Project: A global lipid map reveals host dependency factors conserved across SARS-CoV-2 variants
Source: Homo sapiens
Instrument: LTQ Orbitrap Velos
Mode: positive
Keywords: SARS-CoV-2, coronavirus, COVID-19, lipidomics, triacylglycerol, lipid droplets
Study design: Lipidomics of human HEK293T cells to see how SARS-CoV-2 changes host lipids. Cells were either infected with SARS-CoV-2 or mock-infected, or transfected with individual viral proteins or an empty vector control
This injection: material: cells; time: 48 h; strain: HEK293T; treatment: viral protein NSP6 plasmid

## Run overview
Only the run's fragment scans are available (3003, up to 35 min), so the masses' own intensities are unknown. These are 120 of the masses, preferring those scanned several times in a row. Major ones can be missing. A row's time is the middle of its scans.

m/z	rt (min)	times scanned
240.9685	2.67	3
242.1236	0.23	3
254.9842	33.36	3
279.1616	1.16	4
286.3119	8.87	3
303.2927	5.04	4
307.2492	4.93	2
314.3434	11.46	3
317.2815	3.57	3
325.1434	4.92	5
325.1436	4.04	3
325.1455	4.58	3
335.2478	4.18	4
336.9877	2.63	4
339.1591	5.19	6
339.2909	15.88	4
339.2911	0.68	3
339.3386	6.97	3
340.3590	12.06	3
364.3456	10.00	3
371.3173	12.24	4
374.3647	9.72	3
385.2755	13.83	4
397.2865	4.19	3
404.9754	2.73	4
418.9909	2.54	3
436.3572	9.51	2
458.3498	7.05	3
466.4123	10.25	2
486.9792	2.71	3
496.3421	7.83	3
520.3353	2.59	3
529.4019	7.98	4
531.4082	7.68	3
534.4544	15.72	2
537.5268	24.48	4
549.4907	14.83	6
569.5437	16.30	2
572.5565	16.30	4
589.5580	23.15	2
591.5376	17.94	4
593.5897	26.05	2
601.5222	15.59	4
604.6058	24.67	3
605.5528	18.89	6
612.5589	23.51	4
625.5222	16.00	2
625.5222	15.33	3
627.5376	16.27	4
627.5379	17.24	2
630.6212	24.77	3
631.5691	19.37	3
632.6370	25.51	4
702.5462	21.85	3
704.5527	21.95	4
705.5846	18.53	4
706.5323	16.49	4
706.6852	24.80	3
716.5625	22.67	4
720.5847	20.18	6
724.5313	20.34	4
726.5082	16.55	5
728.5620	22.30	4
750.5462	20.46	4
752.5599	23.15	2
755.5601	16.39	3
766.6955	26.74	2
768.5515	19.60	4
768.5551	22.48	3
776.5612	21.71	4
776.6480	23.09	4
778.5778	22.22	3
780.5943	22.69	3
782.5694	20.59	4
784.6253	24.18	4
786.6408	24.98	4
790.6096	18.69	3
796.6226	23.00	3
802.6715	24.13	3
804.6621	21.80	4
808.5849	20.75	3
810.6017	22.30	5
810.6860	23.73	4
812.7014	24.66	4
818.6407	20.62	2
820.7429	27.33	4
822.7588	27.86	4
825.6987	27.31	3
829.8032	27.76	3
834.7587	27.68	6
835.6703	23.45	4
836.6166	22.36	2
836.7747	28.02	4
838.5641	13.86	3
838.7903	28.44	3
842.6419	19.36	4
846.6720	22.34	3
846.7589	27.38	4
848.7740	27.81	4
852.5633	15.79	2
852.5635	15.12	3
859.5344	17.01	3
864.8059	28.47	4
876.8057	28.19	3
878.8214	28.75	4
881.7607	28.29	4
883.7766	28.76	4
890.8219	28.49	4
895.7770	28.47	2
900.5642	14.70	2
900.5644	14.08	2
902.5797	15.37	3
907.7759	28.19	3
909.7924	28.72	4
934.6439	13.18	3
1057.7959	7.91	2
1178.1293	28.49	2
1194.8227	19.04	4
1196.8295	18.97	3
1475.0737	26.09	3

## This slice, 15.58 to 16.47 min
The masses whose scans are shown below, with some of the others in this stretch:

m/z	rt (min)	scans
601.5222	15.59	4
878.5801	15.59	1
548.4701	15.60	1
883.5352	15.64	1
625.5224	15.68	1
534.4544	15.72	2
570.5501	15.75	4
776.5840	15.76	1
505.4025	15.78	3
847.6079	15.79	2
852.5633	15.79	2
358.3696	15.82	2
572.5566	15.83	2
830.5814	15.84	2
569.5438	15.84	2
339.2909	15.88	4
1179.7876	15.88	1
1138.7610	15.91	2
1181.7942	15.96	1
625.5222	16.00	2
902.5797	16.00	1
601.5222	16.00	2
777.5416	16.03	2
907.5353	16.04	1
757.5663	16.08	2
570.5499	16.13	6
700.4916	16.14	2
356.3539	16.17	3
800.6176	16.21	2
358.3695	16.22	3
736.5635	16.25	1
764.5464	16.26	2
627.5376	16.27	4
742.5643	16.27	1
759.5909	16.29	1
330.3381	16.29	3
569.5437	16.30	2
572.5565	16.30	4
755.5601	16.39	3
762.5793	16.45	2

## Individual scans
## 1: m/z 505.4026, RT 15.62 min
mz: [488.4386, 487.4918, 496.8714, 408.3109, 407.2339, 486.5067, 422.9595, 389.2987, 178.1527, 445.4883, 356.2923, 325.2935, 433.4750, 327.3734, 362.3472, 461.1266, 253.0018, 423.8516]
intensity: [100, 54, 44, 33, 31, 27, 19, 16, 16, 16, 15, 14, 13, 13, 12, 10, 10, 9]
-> Tentative composition C30H53N2O4+. This scan alone may not settle the call. Much of the strong signal is not assigned to this ion.

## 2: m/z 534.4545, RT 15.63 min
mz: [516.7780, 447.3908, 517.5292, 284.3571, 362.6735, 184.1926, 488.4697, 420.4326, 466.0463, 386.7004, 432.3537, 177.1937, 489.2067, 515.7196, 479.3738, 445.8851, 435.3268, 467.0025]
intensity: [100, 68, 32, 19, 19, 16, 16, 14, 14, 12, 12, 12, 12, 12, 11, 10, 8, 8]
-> Tentative composition C33H60NO4+. This scan alone may not settle the call. Much of the strong signal is not assigned to this ion.

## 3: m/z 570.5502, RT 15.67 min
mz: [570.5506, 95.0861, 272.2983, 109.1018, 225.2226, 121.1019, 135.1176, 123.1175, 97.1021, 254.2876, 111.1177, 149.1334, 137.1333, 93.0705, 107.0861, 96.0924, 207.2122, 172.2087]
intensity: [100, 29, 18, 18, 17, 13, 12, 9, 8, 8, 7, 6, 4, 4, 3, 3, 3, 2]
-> Low-mass fragments fit 149.1334 C11H17+, 137.1333 C10H17+, 135.1176 C10H15+, 123.1175 C9H15+, 121.1019 C9H13+, 111.1177 C8H15+, 109.1018 C8H13+, 107.0861 C8H11+, 97.1021 C7H13+, 95.0861 C7H11+, 93.0705 C7H9+. No formula scored well. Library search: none.

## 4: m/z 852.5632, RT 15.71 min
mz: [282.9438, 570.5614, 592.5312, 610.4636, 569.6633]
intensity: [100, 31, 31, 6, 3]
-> Tentative composition C43H83NO13P+. This scan alone may not settle the call.

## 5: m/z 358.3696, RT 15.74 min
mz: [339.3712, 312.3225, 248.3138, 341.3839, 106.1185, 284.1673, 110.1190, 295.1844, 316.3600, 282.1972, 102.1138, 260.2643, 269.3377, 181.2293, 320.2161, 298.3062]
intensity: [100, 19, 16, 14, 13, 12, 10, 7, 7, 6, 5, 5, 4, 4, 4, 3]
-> Tentative composition C22H48NO2+. Much of the strong signal is not assigned to this ion.

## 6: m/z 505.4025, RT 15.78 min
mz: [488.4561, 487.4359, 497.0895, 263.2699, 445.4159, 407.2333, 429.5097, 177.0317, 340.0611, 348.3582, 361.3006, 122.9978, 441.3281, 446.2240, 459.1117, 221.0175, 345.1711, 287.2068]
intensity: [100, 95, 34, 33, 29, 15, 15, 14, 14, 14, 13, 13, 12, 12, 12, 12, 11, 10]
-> Tentative composition C30H53N2O4+. This scan alone may not settle the call. Much of the strong signal is not assigned to this ion.

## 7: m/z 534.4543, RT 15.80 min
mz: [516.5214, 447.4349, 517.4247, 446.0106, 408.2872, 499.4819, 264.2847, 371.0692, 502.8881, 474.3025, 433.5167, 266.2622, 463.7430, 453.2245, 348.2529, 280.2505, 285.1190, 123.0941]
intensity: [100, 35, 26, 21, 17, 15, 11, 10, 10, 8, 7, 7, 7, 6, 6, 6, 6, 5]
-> Tentative composition C33H60NO4+. This scan alone may not settle the call. Much of the strong signal is not assigned to this ion.

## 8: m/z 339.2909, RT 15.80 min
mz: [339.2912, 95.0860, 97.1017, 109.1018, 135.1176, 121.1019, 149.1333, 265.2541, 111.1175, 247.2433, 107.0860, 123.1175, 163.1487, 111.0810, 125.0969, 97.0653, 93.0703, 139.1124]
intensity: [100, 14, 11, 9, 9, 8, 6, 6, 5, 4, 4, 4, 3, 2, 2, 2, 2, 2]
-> C21H39O3+; most likely C21H40O4 as [M+H-H2O]+. No structure assigned. Confidence 0.84.
Assigned peaks: 339.2912 C21H39O3+ precursor | 265.2541 C18H33O+ | 247.2433 C18H31+ | 163.1487 C12H19+ | 149.1333 C11H17+ | 139.1124 C9H15O+ | 135.1176 C10H15+ | 125.0969 C8H13O+ | 123.1175 C9H15+ | 121.1019 C9H13+ | 111.1175 C8H15+ | 111.0810 C7H11O+ | 109.1018 C8H13+ | 107.0860 C8H11+ | 97.1017 C7H13+ | 97.0653 C6H9O+ | 95.0860 C7H11+ | 93.0703 C7H9+

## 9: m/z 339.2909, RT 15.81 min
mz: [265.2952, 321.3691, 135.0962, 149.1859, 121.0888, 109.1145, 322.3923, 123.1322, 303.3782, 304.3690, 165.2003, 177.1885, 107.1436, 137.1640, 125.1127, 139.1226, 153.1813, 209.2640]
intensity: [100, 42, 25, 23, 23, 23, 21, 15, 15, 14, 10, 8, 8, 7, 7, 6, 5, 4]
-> Tentative composition C21H39O3+. This scan alone may not settle the call. Much of the strong signal is not assigned to this ion.

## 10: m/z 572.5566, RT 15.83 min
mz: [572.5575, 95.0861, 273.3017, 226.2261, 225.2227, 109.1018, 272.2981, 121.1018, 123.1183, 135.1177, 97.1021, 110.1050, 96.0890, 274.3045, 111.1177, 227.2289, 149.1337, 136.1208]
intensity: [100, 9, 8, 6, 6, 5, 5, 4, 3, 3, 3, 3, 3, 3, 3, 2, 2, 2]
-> Low-mass fragments fit 149.1337 C11H17+, 135.1177 C10H15+, 121.1018 C9H13+, 111.1177 C8H15+, 109.1018 C8H13+, 97.1021 C7H13+, 95.0861 C7H11+. No formula scored well. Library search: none.

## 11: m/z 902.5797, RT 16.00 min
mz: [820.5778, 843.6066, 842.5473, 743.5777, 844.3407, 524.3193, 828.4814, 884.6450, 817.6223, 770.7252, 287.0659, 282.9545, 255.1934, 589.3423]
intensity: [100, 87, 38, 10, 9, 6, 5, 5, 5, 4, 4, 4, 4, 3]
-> Tentative composition C47H85NO13P+. This scan alone may not settle the call.

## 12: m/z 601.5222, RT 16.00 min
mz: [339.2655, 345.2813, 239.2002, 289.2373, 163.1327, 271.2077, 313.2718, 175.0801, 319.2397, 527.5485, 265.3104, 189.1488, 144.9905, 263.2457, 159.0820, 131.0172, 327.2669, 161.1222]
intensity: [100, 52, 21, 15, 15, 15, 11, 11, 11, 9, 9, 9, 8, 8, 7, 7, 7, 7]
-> Tentative composition C39H69O4+.

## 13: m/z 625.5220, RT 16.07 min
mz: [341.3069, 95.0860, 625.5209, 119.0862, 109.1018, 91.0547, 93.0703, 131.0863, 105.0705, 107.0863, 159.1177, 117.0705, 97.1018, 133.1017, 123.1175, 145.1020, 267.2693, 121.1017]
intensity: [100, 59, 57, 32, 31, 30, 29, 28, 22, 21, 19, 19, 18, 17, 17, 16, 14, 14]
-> Tentative composition C41H69O4+.
Assigned peaks: 625.5209 C41H69O4+ precursor | 341.3069 C21H41O3+ | 267.2693 C18H35O+ | 159.1177 C12H15+ | 145.1020 C11H13+ | 133.1017 C10H13+ | 131.0863 C10H11+ | 123.1175 C9H15+ | 121.1017 C9H13+ | 119.0862 C9H11+ | 117.0705 C9H9+ | 109.1018 C8H13+ | 107.0863 C8H11+ | 105.0705 C8H9+ | 97.1018 C7H13+ | 95.0860 C7H11+ | 93.0703 C7H9+ | 91.0547 C7H7+

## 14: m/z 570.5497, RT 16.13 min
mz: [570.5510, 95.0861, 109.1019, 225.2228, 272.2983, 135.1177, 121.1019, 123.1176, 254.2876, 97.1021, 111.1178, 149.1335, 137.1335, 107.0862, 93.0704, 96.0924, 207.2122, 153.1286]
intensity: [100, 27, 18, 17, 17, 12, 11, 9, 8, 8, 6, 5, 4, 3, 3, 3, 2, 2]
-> Low-mass fragments fit 153.1286 C10H17O+, 149.1335 C11H17+, 137.1335 C10H17+, 135.1177 C10H15+, 123.1176 C9H15+, 121.1019 C9H13+, 111.1178 C8H15+, 109.1019 C8H13+, 107.0862 C8H11+, 97.1021 C7H13+, 95.0861 C7H11+, 93.0704 C7H9+. Candidate ion formulas, none certain: C35H72NO4+ 0.42. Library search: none.

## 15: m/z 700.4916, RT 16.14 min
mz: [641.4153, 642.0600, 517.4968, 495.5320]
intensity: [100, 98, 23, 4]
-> Tentative composition C36H72NNaO8P+. This scan alone may not settle the call.

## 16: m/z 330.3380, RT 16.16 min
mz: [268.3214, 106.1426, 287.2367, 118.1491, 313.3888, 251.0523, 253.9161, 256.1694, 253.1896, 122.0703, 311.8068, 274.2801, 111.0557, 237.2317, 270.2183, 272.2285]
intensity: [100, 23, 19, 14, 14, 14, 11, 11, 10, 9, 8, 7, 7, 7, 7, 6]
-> Tentative composition C20H44NO2+. Much of the strong signal is not assigned to this ion.

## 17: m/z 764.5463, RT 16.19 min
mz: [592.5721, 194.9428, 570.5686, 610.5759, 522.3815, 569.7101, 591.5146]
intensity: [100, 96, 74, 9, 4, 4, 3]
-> Tentative composition C40H79NO10P+.

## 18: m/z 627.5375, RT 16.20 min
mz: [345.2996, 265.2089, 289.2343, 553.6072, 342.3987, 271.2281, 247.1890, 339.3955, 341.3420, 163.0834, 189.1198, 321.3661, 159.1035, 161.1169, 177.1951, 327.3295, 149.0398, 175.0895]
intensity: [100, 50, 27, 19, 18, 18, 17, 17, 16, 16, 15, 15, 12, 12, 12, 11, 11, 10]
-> Tentative composition C41H71O4+.

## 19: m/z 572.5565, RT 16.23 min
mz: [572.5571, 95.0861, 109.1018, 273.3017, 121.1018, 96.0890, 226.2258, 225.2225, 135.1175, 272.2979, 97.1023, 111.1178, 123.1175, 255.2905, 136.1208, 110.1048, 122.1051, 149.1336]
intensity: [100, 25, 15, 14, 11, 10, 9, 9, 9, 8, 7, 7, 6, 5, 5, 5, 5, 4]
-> Low-mass fragments fit 149.1336 C11H17+, 135.1175 C10H15+, 123.1175 C9H15+, 121.1018 C9H13+, 111.1178 C8H15+, 109.1018 C8H13+, 97.1023 C7H13+, 95.0861 C7H11+. No formula scored well. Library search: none.

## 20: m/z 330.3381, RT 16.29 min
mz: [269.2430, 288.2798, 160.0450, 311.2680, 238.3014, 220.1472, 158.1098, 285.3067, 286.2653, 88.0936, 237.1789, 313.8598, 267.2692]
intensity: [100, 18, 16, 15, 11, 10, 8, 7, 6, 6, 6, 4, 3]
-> Tentative composition C20H44NO2+. Much of the strong signal is not assigned to this ion.

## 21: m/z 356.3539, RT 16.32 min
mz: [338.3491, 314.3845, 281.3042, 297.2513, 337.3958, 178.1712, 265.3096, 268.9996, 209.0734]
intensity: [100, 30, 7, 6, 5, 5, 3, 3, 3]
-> Tentative composition C22H46NO2+. This scan alone may not settle the call. Much of the strong signal is not assigned to this ion.

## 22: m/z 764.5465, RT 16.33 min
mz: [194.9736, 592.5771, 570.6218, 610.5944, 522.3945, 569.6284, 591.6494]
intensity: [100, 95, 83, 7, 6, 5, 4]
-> Tentative composition C40H79NO10P+. This scan alone may not settle the call.

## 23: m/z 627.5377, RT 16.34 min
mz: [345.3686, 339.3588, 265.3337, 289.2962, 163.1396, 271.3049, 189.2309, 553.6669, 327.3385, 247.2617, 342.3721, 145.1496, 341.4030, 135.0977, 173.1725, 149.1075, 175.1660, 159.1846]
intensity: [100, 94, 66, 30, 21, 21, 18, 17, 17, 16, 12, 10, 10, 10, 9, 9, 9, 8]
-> The ion is C41H71O4+. This scan alone may not settle the call. Much of the strong signal is not assigned to this ion.

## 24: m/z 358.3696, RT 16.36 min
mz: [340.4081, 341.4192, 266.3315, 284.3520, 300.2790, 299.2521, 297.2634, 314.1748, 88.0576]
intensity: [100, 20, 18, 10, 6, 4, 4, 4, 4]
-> Tentative composition C22H48NO2+. Much of the strong signal is not assigned to this ion.

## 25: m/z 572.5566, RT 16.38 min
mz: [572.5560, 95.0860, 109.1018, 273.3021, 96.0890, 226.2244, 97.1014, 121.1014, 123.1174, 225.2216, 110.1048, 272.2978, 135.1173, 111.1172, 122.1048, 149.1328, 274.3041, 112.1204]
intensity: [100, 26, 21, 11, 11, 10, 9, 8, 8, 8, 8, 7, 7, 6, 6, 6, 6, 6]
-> Low-mass fragments fit 149.1328 C11H17+, 135.1173 C10H15+, 123.1174 C9H15+, 121.1014 C9H13+, 111.1172 C8H15+, 109.1018 C8H13+, 97.1014 C7H13+, 95.0860 C7H11+. No formula scored well. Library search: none.

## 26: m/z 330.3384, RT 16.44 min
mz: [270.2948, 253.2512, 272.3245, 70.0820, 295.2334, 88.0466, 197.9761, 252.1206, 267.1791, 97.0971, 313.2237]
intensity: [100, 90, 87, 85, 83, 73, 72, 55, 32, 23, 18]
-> Tentative composition C20H44NO2+. Much of the strong signal is not assigned to this ion.

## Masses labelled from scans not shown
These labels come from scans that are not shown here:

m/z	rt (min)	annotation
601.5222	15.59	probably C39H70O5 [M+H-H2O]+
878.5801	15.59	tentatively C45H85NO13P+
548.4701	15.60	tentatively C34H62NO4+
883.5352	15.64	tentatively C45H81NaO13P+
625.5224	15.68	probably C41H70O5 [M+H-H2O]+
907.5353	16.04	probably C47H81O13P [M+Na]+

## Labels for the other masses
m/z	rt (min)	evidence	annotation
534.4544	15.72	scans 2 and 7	tentatively C33H60NO4+ (the spectrum may be mixed)
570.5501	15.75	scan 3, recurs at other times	not assigned (perhaps background, or a peak's tail)
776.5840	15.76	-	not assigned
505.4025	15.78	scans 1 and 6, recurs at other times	tentatively C30H53N2O4+ (the spectrum may be mixed) (perhaps background, or a peak's tail)
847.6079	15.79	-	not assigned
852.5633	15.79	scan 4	tentatively C43H83NO13P+
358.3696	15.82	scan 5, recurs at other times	tentatively C22H48NO2+ (the spectrum may be mixed) (perhaps background, or a peak's tail)
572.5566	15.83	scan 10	not assigned
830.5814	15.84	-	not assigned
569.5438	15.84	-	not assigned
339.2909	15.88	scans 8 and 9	probably C21H40O4 [M+H-H2O]+
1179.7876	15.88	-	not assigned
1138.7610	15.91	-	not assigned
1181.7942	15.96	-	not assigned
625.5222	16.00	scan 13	tentatively C41H69O4+
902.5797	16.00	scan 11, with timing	probably [M+NH4]+ of the molecule that gives 907.5353 (C47H81O13P)
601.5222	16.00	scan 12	tentatively C39H69O4+
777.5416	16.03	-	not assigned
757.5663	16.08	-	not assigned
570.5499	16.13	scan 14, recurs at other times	not assigned (perhaps background, or a peak's tail)
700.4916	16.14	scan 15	tentatively C36H72NNaO8P+
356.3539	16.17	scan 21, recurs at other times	tentatively C22H46NO2+ (the spectrum may be mixed) (perhaps background, or a peak's tail)
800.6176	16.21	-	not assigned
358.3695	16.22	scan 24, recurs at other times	tentatively C22H48NO2+ (the spectrum may be mixed) (perhaps background, or a peak's tail)
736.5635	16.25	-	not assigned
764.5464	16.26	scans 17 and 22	tentatively C40H79NO10P+
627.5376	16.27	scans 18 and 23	tentatively C41H71O4+
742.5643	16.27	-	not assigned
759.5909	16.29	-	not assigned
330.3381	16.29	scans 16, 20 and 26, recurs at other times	tentatively C20H44NO2+ (the spectrum may be mixed) (perhaps background, or a peak's tail)
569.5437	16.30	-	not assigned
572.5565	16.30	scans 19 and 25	not assigned
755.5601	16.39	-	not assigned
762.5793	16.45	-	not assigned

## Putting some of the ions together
- At 16.04 min, 2 masses probably come from one molecule, C47H81O13P: 907.5353 [M+Na]+ and 902.5797 [M+NH4]+.